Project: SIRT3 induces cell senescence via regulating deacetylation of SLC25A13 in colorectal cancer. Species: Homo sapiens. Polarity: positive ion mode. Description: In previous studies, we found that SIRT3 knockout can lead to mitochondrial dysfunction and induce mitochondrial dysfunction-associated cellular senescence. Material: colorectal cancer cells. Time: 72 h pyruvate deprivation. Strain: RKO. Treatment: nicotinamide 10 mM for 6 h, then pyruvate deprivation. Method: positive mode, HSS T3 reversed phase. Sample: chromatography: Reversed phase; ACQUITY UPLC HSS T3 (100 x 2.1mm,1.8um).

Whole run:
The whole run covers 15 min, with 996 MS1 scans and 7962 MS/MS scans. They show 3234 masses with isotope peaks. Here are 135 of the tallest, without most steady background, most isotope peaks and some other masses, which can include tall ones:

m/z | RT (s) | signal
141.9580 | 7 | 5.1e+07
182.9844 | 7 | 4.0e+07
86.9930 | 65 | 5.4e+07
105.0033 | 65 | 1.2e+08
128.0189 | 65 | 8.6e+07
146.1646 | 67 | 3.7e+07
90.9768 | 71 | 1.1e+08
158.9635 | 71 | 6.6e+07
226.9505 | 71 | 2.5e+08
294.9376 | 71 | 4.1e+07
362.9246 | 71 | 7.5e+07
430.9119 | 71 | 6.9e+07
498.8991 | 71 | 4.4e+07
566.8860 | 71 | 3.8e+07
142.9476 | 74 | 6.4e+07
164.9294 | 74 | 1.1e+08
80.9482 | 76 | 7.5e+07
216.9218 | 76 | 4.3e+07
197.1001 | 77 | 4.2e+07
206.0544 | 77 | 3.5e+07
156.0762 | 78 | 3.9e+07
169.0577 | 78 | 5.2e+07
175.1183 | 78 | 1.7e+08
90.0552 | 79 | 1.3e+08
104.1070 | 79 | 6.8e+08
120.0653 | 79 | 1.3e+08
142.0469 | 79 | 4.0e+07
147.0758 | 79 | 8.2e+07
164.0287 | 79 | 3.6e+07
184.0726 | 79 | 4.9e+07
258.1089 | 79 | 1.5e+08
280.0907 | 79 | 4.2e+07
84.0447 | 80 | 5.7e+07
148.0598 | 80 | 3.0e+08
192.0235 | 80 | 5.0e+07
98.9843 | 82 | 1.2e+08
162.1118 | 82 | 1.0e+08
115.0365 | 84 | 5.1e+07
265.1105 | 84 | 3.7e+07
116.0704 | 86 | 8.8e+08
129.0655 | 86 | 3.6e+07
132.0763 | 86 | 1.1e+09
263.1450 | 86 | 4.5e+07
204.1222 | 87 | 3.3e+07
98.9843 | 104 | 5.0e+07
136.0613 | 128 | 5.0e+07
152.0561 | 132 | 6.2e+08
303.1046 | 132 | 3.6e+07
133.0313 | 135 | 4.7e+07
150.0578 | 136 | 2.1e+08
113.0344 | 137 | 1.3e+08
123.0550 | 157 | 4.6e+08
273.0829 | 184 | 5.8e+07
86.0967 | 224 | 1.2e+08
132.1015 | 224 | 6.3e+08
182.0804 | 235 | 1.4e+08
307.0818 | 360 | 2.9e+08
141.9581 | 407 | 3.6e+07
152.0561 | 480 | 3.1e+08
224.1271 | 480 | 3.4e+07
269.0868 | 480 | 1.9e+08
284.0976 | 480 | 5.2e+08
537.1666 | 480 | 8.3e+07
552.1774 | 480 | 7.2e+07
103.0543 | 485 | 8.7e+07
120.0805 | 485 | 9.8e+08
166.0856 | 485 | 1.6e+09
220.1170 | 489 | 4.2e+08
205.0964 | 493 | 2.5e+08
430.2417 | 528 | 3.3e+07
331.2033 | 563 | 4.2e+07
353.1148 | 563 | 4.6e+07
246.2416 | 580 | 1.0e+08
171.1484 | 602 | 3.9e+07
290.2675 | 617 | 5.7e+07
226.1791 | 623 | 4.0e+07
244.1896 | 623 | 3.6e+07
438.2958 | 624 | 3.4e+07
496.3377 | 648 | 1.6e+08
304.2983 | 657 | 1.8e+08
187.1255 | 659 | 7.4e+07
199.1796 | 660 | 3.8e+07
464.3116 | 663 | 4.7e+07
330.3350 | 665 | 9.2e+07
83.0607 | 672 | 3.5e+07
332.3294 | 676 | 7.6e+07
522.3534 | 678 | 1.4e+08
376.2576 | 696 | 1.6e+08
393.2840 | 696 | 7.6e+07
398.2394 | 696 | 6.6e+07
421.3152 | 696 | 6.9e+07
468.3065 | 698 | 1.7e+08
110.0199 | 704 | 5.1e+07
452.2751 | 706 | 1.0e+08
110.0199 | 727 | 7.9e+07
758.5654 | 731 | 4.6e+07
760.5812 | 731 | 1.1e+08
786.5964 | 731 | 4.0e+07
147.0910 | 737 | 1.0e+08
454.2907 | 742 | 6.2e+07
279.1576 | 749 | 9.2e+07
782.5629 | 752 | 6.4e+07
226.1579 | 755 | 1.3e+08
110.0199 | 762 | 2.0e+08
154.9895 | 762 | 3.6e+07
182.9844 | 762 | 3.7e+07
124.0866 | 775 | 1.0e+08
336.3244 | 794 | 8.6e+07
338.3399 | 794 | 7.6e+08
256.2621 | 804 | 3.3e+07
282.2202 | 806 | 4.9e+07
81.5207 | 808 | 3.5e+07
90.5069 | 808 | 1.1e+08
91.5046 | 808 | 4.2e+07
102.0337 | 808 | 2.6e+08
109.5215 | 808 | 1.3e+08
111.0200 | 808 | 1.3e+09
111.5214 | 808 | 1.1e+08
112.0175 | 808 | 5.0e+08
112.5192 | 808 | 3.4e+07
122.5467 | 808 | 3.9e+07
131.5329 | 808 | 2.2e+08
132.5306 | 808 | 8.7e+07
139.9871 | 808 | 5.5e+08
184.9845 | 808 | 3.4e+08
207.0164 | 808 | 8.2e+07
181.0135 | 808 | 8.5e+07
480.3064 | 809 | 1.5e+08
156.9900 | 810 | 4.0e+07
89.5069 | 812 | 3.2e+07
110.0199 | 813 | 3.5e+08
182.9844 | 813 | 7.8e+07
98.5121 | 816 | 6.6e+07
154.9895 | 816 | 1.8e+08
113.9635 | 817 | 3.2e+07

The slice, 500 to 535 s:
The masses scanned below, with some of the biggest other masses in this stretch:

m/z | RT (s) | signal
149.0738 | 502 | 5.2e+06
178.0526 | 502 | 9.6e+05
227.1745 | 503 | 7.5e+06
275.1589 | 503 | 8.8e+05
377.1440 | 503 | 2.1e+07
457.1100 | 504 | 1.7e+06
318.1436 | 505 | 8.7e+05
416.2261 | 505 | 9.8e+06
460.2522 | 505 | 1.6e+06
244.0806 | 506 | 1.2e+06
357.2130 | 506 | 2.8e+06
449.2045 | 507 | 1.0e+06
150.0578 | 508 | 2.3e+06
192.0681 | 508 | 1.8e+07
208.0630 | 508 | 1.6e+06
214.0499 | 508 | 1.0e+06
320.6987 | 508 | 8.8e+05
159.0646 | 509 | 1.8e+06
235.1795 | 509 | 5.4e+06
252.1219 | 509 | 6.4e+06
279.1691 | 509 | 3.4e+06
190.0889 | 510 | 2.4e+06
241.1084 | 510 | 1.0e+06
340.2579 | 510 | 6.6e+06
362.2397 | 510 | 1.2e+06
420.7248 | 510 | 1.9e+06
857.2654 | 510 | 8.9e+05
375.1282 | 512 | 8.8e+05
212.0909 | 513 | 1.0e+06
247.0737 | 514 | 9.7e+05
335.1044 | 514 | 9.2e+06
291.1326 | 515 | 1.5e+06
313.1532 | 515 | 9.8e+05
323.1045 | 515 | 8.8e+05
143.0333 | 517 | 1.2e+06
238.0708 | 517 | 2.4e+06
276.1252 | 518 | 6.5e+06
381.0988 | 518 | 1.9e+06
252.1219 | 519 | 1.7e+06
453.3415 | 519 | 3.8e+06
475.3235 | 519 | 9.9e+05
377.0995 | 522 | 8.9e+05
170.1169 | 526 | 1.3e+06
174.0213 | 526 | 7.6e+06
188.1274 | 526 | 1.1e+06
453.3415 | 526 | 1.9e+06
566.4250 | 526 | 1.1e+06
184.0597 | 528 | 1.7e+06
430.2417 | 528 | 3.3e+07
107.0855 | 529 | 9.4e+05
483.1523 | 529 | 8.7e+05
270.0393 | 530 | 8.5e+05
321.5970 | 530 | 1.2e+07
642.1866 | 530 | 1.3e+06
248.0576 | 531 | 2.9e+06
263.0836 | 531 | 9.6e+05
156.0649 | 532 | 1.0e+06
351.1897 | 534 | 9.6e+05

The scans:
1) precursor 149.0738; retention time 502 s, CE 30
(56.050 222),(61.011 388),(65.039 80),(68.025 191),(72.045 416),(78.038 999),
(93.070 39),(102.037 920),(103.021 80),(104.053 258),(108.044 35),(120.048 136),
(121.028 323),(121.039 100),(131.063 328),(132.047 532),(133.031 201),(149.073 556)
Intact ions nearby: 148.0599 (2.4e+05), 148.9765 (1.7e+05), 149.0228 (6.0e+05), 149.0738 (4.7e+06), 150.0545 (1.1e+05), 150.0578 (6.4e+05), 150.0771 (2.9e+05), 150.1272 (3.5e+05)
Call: The ion is C5H13N2OS+. Class: Carboxylic acids and derivatives.
Assigned peaks: m/z 149.073 C5H13N2OS+ precursor; m/z 132.047 C5H10NOS+ (NH3 lost); m/z 131.063 C5H11N2S+ (H2O lost); m/z 120.048 C4H10NOS+ (CH3N lost); m/z 104.053 C4H10NS+ (CH3NO lost); m/z 103.021 C4H7OS+ (CH6N2 lost); m/z 102.037 C4H8NS+ (CH5NO lost); m/z 78.038 C2H8NS+ (C3H5NO lost); m/z 72.045 C3H6NO+ (C2H7NS lost); m/z 65.039 C5H5+; m/z 61.011 C2H5S+ (C3H8N2O lost); m/z 56.050 C3H6N+ (C2H7NOS lost)

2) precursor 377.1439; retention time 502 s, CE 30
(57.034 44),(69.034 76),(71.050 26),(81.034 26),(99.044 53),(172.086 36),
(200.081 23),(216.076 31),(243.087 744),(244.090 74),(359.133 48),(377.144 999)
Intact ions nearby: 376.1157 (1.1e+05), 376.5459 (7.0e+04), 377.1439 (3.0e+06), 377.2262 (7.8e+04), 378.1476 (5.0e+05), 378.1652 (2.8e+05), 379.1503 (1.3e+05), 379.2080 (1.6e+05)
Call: Level 2: Riboflavin | C17H20N4O6 | [M+H]+ | Cc1cc2nc3c(O)nc(=O)nc-3n(CC(O)C(O)C(O)CO)c2cc1C. Class: Organoheterocyclic compounds > Pteridines and derivatives.
Assigned peaks: m/z 377.144 C17H21N4O6+ precursor; m/z 216.076 C11H10N3O2+; m/z 200.081 C11H10N3O+; m/z 172.086 C10H10N3+; m/z 99.044 C5H7O2+; m/z 81.034 C5H5O+; m/z 71.050 C4H7O+; m/z 69.034 C4H5O+; m/z 57.034 C3H5O+

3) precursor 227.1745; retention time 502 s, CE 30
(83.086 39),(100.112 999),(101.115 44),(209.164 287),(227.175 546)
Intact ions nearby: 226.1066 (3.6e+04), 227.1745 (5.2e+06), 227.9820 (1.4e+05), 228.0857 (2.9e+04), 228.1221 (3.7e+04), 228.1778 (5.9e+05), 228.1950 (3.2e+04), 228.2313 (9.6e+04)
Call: The ion is C12H23N2O2+.
Assigned peaks: m/z 227.175 C12H23N2O2+ precursor; m/z 209.164 C12H21N2O+ (H2O lost); m/z 100.112 C6H14N+

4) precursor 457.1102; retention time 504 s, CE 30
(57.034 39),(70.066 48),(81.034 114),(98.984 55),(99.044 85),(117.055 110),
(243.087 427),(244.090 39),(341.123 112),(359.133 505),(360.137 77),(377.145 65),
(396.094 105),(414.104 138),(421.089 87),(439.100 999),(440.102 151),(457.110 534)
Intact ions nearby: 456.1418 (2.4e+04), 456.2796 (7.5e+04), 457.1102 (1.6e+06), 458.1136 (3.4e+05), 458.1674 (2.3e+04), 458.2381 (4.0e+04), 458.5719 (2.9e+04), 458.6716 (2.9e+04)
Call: Putatively flavin mononucleotide (C17H21N4O9P, [M+H]+): Cc1cc2nc3c(=O)[nH]c(=O)nc-3n(CC(O)C(O)C(O)COP(=O)(O)O)c2cc1C. (Flavin nucleotides).
Assigned peaks: m/z 457.110 C17H22N4O9P+ precursor; m/z 439.100 C17H20N4O8P+ (H2O lost); m/z 421.089 C17H18N4O7P+ (2 H2O lost); m/z 396.094 C16H19N3O7P+ (CH3NO2 lost); m/z 377.145 C17H21N4O6+ (HPO3 lost); m/z 117.055 C5H9O3+; m/z 99.044 C5H7O2+; m/z 98.984 H4O4P+; m/z 81.034 C5H5O+; m/z 70.066 C4H8N+; m/z 57.034 C3H5O+

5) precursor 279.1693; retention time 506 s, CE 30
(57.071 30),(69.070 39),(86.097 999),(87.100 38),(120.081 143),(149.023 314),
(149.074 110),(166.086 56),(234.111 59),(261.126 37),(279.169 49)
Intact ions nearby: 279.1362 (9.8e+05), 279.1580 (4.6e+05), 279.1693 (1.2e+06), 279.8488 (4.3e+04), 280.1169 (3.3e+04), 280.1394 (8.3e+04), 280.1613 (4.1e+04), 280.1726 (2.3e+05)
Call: Likely formula C15H22N2O3 ([M+H]+, ion C15H23N2O3+). Class: Carboxylic acids and derivatives.
Chance of each structure for C15H22N2O3 [M+H]+: 0.17 H-Ile-Phe, CCC(C)C(N)C(=O)NC(Cc1ccccc1)C(=O)O; 0.06 H-Leu-Phe-OH, CC(C)CC(N)C(=O)NC(Cc1ccccc1)C(=O)O; 0.77 none of these
Assigned peaks: m/z 279.169 C15H23N2O3+ precursor; m/z 234.111 C13H16NO3+ (C2H7N lost); m/z 166.086 C9H12NO2+; m/z 149.023 C8H5O3+; m/z 120.081 C8H10N+; m/z 86.097 C5H12N+

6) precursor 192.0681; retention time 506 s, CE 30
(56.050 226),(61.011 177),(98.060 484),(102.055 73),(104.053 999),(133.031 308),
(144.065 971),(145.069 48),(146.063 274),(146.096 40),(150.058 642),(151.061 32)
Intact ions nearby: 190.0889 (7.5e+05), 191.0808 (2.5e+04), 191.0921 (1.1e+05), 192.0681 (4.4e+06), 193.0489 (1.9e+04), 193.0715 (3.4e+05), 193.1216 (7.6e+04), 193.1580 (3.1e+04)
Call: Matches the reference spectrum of N-acetyl-dl-methionine. Formula C7H13NO3S, ion [M+H]+, structure CSCCC(N=C(C)O)C(=O)O. The isomer CCCC(=O)NC(CS)C(=O)O fits about as well. Class: Organic acids and derivatives / Carboxylic acids and derivatives.
Assigned peaks: m/z 150.058 C5H12NO2S+ (C2H2O lost); m/z 146.063 C6H12NOS+ (CH2O2 lost); m/z 144.065 C6H10NO3+ (CH4S lost); m/z 133.031 C5H9O2S+ (C2H5NO lost); m/z 104.053 C4H10NS+ (C3H4O3 lost); m/z 102.055 C4H8NO2+ (C3H6OS lost); m/z 98.060 C5H8NO+ (C2H6O2S lost); m/z 61.011 C2H5S+; m/z 56.050 C3H6N+

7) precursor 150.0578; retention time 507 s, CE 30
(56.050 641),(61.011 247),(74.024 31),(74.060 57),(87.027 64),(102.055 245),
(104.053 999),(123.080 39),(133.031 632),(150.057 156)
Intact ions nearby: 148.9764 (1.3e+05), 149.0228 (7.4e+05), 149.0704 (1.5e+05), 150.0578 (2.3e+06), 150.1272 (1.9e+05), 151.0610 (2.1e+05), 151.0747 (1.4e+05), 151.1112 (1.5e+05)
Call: Comes out with scan 6, which has this ion among its fragments, so it may be a piece formed before the scan. Without that clue: C5H11NO2S, seen as [M+H]+. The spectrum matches Methionine, CSCCC(N)C(=O)O (MSI level 2). (Carboxylic acids and derivatives).
Assigned peaks: m/z 150.057 C5H12NO2S+ precursor; m/z 133.031 C5H9O2S+ (NH3 lost); m/z 104.053 C4H10NS+ (CH2O2 lost); m/z 102.055 C4H8NO2+ (CH4S lost); m/z 87.027 C4H7S+ (CH5NO2 lost); m/z 74.060 C3H8NO+ (C2H4OS lost); m/z 74.024 C2H4NO2+ (C3H8S lost); m/z 61.011 C2H5S+ (C3H7NO2 lost); m/z 56.050 C3H6N+ (C2H6O2S lost)

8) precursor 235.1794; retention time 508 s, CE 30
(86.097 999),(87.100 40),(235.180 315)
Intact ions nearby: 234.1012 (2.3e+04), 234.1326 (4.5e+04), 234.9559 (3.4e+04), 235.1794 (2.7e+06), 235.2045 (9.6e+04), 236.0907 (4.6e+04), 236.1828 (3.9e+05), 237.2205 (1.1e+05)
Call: Likely formula C14H22N2O ([M+H]+, ion C14H23N2O+).
Assigned peaks: m/z 235.180 C14H23N2O+ precursor; m/z 86.097 C5H12N+

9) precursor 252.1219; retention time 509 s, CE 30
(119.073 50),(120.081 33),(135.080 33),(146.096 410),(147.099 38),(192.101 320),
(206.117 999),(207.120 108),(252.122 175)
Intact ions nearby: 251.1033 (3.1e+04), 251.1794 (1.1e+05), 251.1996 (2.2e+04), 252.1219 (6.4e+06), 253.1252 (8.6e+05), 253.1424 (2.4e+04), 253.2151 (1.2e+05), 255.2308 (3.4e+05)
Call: Likely formula C13H17NO4 ([M+H]+, ion C13H18NO4+). Class: Carboxylic acids and derivatives.
Chance of each structure for C13H17NO4 [M+H]+: 0.10 COC(=O)C(C)NC(Cc1ccccc1)C(=O)O (in silico); 0.08 1-methyl hydrogen 3-phenyl-2(s),2'(s)-iminodipropionate, COC(=O)C(Cc1ccccc1)NC(C)C(=O)O; 0.04 CC(CC(=O)O)NC(Cc1ccccc1)C(=O)O (in silico); 0.78 none of these
Assigned peaks: m/z 252.122 C13H18NO4+ precursor; m/z 206.117 C12H16NO2+ (CH2O2 lost); m/z 192.101 C11H14NO2+ (C2H4O2 lost); m/z 146.096 C10H12N+

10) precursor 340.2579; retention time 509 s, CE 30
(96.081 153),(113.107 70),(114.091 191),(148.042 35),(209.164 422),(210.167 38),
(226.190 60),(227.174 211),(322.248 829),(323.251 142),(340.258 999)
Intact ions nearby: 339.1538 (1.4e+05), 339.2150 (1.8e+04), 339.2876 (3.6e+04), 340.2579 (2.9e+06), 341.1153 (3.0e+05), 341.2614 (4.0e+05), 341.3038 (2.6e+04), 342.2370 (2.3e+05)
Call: [M+H]+ of C18H33N3O3, probably O=C1CCCCCNC(=O)CCCCCNC(=O)CCCCCN1. Class: Lactams.
Chance of each structure for C18H33N3O3 [M+H]+: 0.74 O=C1CCCCCNC(=O)CCCCCNC(=O)CCCCCN1; 0.26 none of these
Assigned peaks: m/z 340.258 C18H34N3O3+ precursor; m/z 322.248 C18H32N3O2+ (H2O lost); m/z 227.174 C12H23N2O2+; m/z 226.190 C12H24N3O+; m/z 209.164 C12H21N2O+; m/z 114.091 C6H12NO+; m/z 113.107 C6H13N2+; m/z 96.081 C6H10N+

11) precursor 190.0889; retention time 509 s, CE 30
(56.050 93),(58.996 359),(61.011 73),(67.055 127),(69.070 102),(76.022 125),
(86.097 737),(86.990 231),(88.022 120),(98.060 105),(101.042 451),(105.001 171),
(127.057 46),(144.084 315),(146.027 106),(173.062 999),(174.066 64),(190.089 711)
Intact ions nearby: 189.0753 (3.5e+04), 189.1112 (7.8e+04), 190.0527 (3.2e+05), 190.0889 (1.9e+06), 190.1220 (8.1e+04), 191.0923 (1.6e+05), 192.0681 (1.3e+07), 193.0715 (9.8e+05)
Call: Tentatively 2-(2-methylpropyl)-1,3-thiazolidine-4-carboxylic acid, CC(C)CC1NC(C(=O)O)CS1 (C8H15NO2S, [M+H]+). Class: Carboxylic acids and derivatives.
Chance of each structure for C8H15NO2S [M+H]+: 0.65 2-(2-methylpropyl)-1,3-thiazolidine-4-carboxylic acid, CC(C)CC1NC(C(=O)O)CS1; 0.05 2-butan-2-yl-1,3-thiazolidine-4-carboxylic acid, CCC(C)C1NC(C(=O)O)CS1; 0.30 none of these
Assigned peaks: m/z 190.089 C8H16NO2S+ precursor; m/z 173.062 C8H13O2S+ (NH3 lost); m/z 146.027 C5H8NO2S+ (C3H8 lost); m/z 144.084 C7H14NS+ (CH2O2 lost); m/z 127.057 C7H11S+ (CH5NO2 lost); m/z 105.001 C3H5O2S+ (C5H11N lost); m/z 101.042 C5H9S+ (C3H7NO2 lost); m/z 98.060 C5H8NO+ (C3H8OS lost); m/z 88.022 C3H6NS+; m/z 86.990 C3H3OS+; m/z 86.097 C5H12N+; m/z 76.022 C2H6NS+; m/z 69.070 C5H9+; m/z 67.055 C5H7+; m/z 61.011 C2H5S+; m/z 58.996 C2H3S+; m/z 56.050 C3H6N+

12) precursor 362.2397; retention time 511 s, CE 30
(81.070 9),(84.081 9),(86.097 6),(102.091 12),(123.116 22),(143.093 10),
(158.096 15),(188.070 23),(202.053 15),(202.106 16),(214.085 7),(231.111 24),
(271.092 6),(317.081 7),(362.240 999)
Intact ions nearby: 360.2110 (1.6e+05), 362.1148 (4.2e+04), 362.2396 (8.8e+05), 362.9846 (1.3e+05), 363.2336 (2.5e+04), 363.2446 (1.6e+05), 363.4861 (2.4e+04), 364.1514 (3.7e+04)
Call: Comes out with scan 10, and the two masses fit one molecule, C18H33N3O3, as [M+H]+ there and [M+Na]+ here. [M+Na]+ of C18H33N3O3, probably O=C1CCCCCNC(=O)CCCCCNC(=O)CCCCCN1. Class: Lactams. Another ion of the same compound would help confirm this.
Assigned peaks: m/z 362.240 C18H33N3NaO3+ precursor; m/z 231.111 C11H16N2NaO2+; m/z 188.070 C11H10NO2+; m/z 158.096 C11H12N+; m/z 123.116 C9H15+; m/z 102.091 C5H12NO+; m/z 86.097 C5H12N+; m/z 84.081 C5H10N+; m/z 81.070 C6H9+

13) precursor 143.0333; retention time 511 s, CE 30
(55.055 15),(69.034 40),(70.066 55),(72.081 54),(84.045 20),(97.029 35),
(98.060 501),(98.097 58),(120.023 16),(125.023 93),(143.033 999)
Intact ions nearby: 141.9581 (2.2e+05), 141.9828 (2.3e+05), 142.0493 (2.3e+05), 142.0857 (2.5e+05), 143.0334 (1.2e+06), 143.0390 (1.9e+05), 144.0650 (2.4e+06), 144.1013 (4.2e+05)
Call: Neutral losses: H2O to 125.023. Small ions: 125.023 C6H5O3+, 97.029 C5H5O2+, 69.034 C4H5O+. No confident formula. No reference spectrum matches.

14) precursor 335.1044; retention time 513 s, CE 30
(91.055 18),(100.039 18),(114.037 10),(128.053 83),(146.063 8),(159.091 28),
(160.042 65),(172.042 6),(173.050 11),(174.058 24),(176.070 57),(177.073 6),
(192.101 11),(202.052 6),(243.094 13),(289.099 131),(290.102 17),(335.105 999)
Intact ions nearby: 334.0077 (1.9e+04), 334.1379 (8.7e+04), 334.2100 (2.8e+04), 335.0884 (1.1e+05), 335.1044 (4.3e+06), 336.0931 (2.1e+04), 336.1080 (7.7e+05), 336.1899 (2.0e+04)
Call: [M+H]+ of Penicillin G (C16H18N2O4S); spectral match. O=C(Cc1ccccc1)NC1C(=O)N2C1SC(C)(C)C2C(=O)O. Belongs to Organic acids and derivatives / Carboxylic acids and derivatives.
Assigned peaks: m/z 335.105 C16H19N2O4S+ precursor; m/z 289.099 C15H17N2O2S+ (CH2O2 lost); m/z 243.094 C14H15N2S+ (C2H4O4 lost); m/z 176.070 C10H10NO2+; m/z 174.058 C7H12NO2S+; m/z 160.042 C6H10NO2S+; m/z 159.091 C10H11N2+; m/z 146.063 C6H12NOS+; m/z 128.053 C6H10NS+; m/z 100.039 C4H6NO2+

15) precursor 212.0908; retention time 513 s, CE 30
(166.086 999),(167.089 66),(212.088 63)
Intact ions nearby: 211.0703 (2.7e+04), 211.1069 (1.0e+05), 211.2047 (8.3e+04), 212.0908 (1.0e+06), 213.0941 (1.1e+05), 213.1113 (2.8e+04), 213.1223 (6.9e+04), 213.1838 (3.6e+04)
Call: Likely formula C10H13NO4 ([M+H]+, ion C10H14NO4+). Class: Carboxylic acids and derivatives.
Assigned peaks: m/z 166.086 C9H12NO2+ (CH2O2 lost)

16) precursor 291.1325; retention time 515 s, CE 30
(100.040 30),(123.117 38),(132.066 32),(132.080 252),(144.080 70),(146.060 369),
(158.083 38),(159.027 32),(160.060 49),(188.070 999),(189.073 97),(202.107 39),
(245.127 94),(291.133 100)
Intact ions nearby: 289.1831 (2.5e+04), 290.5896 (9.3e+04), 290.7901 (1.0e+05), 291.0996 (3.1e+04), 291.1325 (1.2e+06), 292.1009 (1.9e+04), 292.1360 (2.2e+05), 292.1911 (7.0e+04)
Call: Likely formula C15H18N2O4 ([M+H]+, ion C15H19N2O4+).
Chance of each structure for C15H18N2O4 [M+H]+: 0.18 CC(CC(=O)O)NC(Cc1c[nH]c2ccccc12)C(=O)O; 0.09 COC(=O)C(C)NC(Cc1c[nH]c2ccccc12)C(=O)O (in silico); 0.73 none of these
Assigned peaks: m/z 291.133 C15H19N2O4+ precursor; m/z 245.127 C14H17N2O2+ (CH2O2 lost); m/z 188.070 C11H10NO2+; m/z 160.060 C6H10NO4+; m/z 146.060 C9H8NO+; m/z 144.080 C10H10N+; m/z 132.080 C9H10N+

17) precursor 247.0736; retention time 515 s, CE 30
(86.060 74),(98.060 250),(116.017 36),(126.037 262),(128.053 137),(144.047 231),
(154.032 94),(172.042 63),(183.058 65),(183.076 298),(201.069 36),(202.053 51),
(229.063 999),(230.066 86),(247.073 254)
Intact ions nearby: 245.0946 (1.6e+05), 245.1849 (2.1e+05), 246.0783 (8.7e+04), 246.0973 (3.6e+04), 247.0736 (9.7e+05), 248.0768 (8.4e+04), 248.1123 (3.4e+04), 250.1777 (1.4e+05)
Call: Likely formula C9H14N2O4S ([M+H]+, ion C9H15N2O4S+). Class: Carboxylic acids and derivatives.
Assigned peaks: m/z 247.073 C9H15N2O4S+ precursor; m/z 229.063 C9H13N2O3S+ (H2O lost); m/z 202.053 C8H12NO3S+ (CH3NO lost); m/z 183.076 C8H11N2O3+ (CH4OS lost); m/z 183.058 C8H11N2OS+ (CH2O2 + H2O lost); m/z 172.042 C7H10NO2S+ (C2H5NO2 lost); m/z 154.032 C7H8NOS+ (C2H7NO3 lost); m/z 144.047 C6H10NOS+; m/z 128.053 C6H10NS+; m/z 126.037 C6H8NS+; m/z 98.060 C5H8NO+; m/z 86.060 C4H8NO+

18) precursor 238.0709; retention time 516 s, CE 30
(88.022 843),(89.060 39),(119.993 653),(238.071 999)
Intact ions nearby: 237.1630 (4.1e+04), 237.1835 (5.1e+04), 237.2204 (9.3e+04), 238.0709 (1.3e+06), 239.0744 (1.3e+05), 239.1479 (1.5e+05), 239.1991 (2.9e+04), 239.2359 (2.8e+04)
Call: Tentative composition C12H16NS2+.
Chance of each structure for C12H17NOS2 [M+H-H2O]+: 0.07 CC(SC(=S)N(C)C)C(O)c1ccccc1 (in silico); 0.04 CN(C)C(=S)SCC(C)(O)c1ccccc1 (in silico); 0.89 none of these
Assigned peaks: m/z 238.071 C12H16NS2+ precursor; m/z 119.993 C3H6NS2+; m/z 88.022 C3H6NS+

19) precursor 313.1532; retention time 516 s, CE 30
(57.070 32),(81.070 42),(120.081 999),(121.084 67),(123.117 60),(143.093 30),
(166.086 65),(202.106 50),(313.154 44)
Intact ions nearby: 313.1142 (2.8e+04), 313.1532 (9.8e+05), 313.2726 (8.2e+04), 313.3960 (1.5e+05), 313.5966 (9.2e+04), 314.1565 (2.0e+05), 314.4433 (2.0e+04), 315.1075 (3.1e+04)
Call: [M+H]+ of C18H20N2O3: Phe-Phe, NC(Cc1ccccc1)C(=O)NC(Cc1ccccc1)C(=O)O, or an isomer much like it. Class: Carboxylic acids and derivatives.
Assigned peaks: m/z 313.154 C18H21N2O3+ precursor; m/z 166.086 C9H12NO2+; m/z 123.117 C9H15+; m/z 120.081 C8H10N+; m/z 81.070 C6H9+

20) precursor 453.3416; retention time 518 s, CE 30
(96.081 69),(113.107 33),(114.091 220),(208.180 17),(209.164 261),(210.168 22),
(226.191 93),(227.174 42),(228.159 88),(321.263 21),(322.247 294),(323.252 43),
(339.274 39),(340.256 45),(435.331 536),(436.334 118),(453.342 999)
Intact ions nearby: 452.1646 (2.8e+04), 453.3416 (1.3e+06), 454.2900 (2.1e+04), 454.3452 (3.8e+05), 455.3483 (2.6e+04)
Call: The ion is C24H45N4O4+. Class: Lactams.
Assigned peaks: m/z 453.342 C24H45N4O4+ precursor; m/z 435.331 C24H43N4O3+ (H2O lost); m/z 339.274 C18H35N4O2+; m/z 228.159 C12H22NO3+; m/z 226.191 C12H24N3O+; m/z 209.164 C12H21N2O+; m/z 114.091 C6H12NO+; m/z 113.107 C6H13N2+; m/z 96.081 C6H10N+

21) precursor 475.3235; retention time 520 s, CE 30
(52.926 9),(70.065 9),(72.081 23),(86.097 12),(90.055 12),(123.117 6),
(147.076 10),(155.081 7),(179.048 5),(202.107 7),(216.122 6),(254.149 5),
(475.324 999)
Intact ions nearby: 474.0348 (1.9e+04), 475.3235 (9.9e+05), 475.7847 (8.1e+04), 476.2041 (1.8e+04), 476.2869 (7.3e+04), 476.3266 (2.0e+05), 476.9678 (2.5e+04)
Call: Tentatively O=C1CCCCCNC(=O)CCCCCNC(=O)CCCCCNC(=O)CCCCCN1 (C24H44N4O4, [M+Na]+). Another ion of the same compound would help confirm this.
Assigned peaks: m/z 475.324 C24H44N4NaO4+ precursor; m/z 202.107 C9H16NO4+; m/z 155.081 C7H11N2O2+; m/z 147.076 C5H11N2O3+; m/z 123.117 C9H15+; m/z 90.055 C3H8NO2+; m/z 86.097 C5H12N+; m/z 72.081 C4H10N+; m/z 70.065 C4H8N+

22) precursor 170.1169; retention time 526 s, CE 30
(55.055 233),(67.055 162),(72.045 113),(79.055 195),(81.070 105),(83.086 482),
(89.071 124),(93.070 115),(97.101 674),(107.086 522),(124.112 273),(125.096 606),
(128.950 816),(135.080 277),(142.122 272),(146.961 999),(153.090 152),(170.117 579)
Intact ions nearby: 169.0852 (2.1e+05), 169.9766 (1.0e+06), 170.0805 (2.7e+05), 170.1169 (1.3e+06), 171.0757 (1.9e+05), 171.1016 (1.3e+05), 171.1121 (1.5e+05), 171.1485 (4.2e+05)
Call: The ion is C9H16NO2+. The spectrum may be mixed.
Assigned peaks: m/z 170.117 C9H16NO2+ precursor; m/z 153.090 C9H13O2+ (NH3 lost); m/z 142.122 C8H16NO+ (CO lost); m/z 135.080 C9H11O+ (H2O + NH3 lost); m/z 125.096 C8H13O+ (CH3NO lost); m/z 124.112 C8H14N+ (CH2O2 lost); m/z 107.086 C8H11+ (CH5NO2 lost); m/z 97.101 C7H13+ (C2H3NO2 lost); m/z 93.070 C7H9+ (C2H7NO2 lost); m/z 83.086 C6H11+ (C3H5NO2 lost); m/z 81.070 C6H9+ (C3H7NO2 lost); m/z 79.055 C6H7+ (C3H9NO2 lost); m/z 72.045 C3H6NO+ (C6H10O lost); m/z 67.055 C5H7+; m/z 55.055 C4H7+

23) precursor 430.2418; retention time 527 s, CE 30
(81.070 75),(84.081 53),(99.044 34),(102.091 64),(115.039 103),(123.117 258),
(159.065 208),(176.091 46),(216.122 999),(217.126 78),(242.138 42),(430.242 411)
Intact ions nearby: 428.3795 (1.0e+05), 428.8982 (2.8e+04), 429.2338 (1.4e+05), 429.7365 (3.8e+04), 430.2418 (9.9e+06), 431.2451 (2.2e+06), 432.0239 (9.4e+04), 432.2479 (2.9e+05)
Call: The ion is C21H36NO8+. Class: Carboxylic acids and derivatives.
Assigned peaks: m/z 430.242 C21H36NO8+ precursor; m/z 216.122 C10H18NO4+; m/z 176.091 C7H14NO4+; m/z 159.065 C7H11O4+; m/z 123.117 C9H15+; m/z 115.039 C5H7O3+; m/z 102.091 C5H12NO+; m/z 84.081 C5H10N+; m/z 81.070 C6H9+

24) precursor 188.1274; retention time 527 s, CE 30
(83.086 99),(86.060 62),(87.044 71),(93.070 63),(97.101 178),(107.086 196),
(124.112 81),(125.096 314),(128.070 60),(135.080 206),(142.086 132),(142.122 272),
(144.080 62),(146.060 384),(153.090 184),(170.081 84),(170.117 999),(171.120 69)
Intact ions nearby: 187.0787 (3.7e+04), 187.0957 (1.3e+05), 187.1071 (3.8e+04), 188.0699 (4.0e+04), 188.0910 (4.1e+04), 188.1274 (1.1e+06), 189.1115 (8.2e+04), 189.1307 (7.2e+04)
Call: Likely formula C9H17NO3 ([M+H]+, ion C9H18NO3+).
Assigned peaks: m/z 170.117 C9H16NO2+ (H2O lost); m/z 153.090 C9H13O2+ (H2O + NH3 lost); m/z 142.122 C8H16NO+ (CH2O2 lost); m/z 142.086 C7H12NO2+ (C2H6O lost); m/z 135.080 C9H11O+ (2 H2O + NH3 lost); m/z 128.070 C6H10NO2+ (C3H8O lost); m/z 125.096 C8H13O+ (CH5NO2 lost); m/z 124.112 C8H14N+ (CH2O2 + H2O lost); m/z 107.086 C8H11+; m/z 97.101 C7H13+ (C2H5NO3 lost); m/z 93.070 C7H9+; m/z 87.044 C4H7O2+; m/z 86.060 C4H8NO+; m/z 83.086 C6H11+

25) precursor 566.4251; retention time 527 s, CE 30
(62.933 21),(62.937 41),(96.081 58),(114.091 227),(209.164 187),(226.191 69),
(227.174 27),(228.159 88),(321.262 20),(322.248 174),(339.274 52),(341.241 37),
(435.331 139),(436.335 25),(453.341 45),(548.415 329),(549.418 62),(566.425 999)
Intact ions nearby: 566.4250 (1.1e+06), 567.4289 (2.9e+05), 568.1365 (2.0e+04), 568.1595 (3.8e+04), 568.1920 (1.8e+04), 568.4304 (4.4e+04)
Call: Tentatively O=C1CCCCCNC(=O)CCCCCNC(=O)CCCCCNC(=O)CCCCCNC(=O)CCCCCN1 (C30H55N5O5, [M+H]+).
Chance of each structure for C30H55N5O5 [M+H]+: 0.58 O=C1CCCCCNC(=O)CCCCCNC(=O)CCCCCNC(=O)CCCCCNC(=O)CCCCCN1; 0.42 none of these
Assigned peaks: m/z 566.425 C30H56N5O5+ precursor; m/z 548.415 C30H54N5O4+ (H2O lost); m/z 341.241 C16H31N5O3+•; m/z 322.248 C18H32N3O2+; m/z 228.159 C12H22NO3+; m/z 226.191 C12H24N3O+; m/z 209.164 C12H21N2O+; m/z 114.091 C6H12NO+; m/z 96.081 C6H10N+

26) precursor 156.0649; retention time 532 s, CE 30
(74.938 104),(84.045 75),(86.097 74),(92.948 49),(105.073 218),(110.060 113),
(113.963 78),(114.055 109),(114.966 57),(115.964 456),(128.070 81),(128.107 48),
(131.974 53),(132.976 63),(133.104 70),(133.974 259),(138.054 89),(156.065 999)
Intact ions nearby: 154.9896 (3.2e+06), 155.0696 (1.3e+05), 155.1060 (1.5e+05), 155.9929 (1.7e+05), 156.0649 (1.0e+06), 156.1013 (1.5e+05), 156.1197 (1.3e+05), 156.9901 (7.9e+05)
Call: Tentative composition C7H10NO3+. The call may need more than this one scan.

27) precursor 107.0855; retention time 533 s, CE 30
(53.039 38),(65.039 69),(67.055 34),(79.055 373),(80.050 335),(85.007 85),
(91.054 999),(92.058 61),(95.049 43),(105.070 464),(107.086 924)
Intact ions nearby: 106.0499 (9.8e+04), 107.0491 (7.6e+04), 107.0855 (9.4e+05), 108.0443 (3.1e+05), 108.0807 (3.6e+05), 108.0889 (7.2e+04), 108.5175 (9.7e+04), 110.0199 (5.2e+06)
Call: Tentative composition C8H11+.
Assigned peaks: m/z 107.086 C8H11+ precursor; m/z 91.054 C7H7+ (CH4 lost); m/z 79.055 C6H7+ (C2H4 lost); m/z 65.039 C5H5+ (C3H6 lost)

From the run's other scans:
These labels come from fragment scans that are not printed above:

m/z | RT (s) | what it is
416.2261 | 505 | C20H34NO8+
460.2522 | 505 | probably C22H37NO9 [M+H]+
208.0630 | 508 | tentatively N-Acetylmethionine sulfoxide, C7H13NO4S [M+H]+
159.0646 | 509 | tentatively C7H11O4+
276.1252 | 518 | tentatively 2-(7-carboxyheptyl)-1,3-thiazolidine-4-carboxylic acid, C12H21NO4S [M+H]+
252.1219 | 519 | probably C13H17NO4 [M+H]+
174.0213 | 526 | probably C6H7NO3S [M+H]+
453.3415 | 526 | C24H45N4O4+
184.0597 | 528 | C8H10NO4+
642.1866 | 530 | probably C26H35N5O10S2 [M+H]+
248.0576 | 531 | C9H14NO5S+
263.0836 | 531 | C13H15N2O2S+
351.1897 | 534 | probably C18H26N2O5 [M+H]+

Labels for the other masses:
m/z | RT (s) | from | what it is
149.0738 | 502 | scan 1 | C5H13N2OS+
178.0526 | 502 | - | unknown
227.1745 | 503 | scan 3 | C12H23N2O2+
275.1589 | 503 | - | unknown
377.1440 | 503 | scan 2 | putatively Riboflavin, C17H20N4O6 [M+H]+
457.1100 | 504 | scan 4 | putatively flavin mononucleotide, C17H21N4O9P [M+H]+
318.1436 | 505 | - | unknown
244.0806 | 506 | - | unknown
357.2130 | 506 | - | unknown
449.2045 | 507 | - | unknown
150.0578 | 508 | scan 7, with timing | putatively Methionine, C5H11NO2S [M+H]+, though it may just be an in-source fragment of the molecule that gives 192.0681 (putatively N-acetyl-dl-methionine or an isomer)
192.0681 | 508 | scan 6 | putatively N-acetyl-dl-methionine or an isomer, C7H13NO3S [M+H]+
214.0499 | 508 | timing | probably [M+Na]+ of the molecule that gives 192.0681 (putatively N-acetyl-dl-methionine or an isomer)
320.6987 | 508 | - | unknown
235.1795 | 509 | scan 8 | probably C14H22N2O [M+H]+
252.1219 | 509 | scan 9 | probably C13H17NO4 [M+H]+
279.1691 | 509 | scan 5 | probably C15H22N2O3 [M+H]+
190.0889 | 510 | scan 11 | tentatively 2-(2-methylpropyl)-1,3-thiazolidine-4-carboxylic acid, C8H15NO2S [M+H]+
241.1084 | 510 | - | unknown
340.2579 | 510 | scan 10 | likely O=C1CCCCCNC(=O)CCCCCNC(=O)CCCCCN1, C18H33N3O3 [M+H]+, usually a lab contaminant
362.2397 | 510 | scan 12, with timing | probably [M+Na]+ of the molecule that gives 340.2579 (likely O=C1CCCCCNC(=O)CCCCCNC(=O)CCCCCN1), usually a lab contaminant
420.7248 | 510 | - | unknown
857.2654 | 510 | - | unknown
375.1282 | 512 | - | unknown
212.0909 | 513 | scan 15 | probably C10H13NO4 [M+H]+
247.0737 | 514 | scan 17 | probably C9H14N2O4S [M+H]+
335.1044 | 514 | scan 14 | putatively Penicillin G, C16H18N2O4S [M+H]+
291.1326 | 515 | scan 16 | probably C15H18N2O4 [M+H]+
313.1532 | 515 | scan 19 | Phe-Phe or an isomer, C18H20N2O3 [M+H]+
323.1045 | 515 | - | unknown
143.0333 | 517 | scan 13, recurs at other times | unknown (perhaps background, or a peak's tail)
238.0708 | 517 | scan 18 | tentatively C12H16NS2+
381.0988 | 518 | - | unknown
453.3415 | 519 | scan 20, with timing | probably [M+H]+ of the molecule that gives 475.3235 (tentatively O=C1CCCCCNC(=O)CCCCCNC(=O)CCCCCNC(=O)CCCCCN1), usually a lab contaminant
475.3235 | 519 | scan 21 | tentatively O=C1CCCCCNC(=O)CCCCCNC(=O)CCCCCNC(=O)CCCCCN1, C24H44N4O4 [M+Na]+, usually a lab contaminant
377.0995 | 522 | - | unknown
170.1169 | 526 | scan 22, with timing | probably [M+H-H2O]+ of the molecule that gives 188.1274 (C9H17NO3)
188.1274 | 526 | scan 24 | probably C9H17NO3 [M+H]+
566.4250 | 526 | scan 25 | tentatively O=C1CCCCCNC(=O)CCCCCNC(=O)CCCCCNC(=O)CCCCCNC(=O)CCCCCN1, C30H55N5O5 [M+H]+, usually a lab contaminant
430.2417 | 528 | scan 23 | C21H36NO8+
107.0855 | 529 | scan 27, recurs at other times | tentatively C8H11+ (perhaps background, or a peak's tail)
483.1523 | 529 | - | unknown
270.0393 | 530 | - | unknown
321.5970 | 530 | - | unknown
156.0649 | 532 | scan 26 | tentatively C7H10NO3+

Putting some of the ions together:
- At 508 s, 2 masses probably come from one molecule, putatively N-acetyl-dl-methionine or an isomer (C7H13NO3S): 192.0681 [M+H]+ and 214.0499 [M+Na]+.
- At 510 s, 2 masses probably come from one molecule, likely O=C1CCCCCNC(=O)CCCCCNC(=O)CCCCCN1 (C18H33N3O3), usually a lab contaminant: 340.2579 [M+H]+ and 362.2397 [M+Na]+.
- At 519 s, 2 masses probably come from one molecule, tentatively O=C1CCCCCNC(=O)CCCCCNC(=O)CCCCCNC(=O)CCCCCN1 (C24H44N4O4), usually a lab contaminant: 475.3235 [M+Na]+ and 453.3415 [M+H]+.
- At 526 s, 2 masses probably come from one molecule, C9H17NO3: 188.1274 [M+H]+ and 170.1169 [M+H-H2O]+.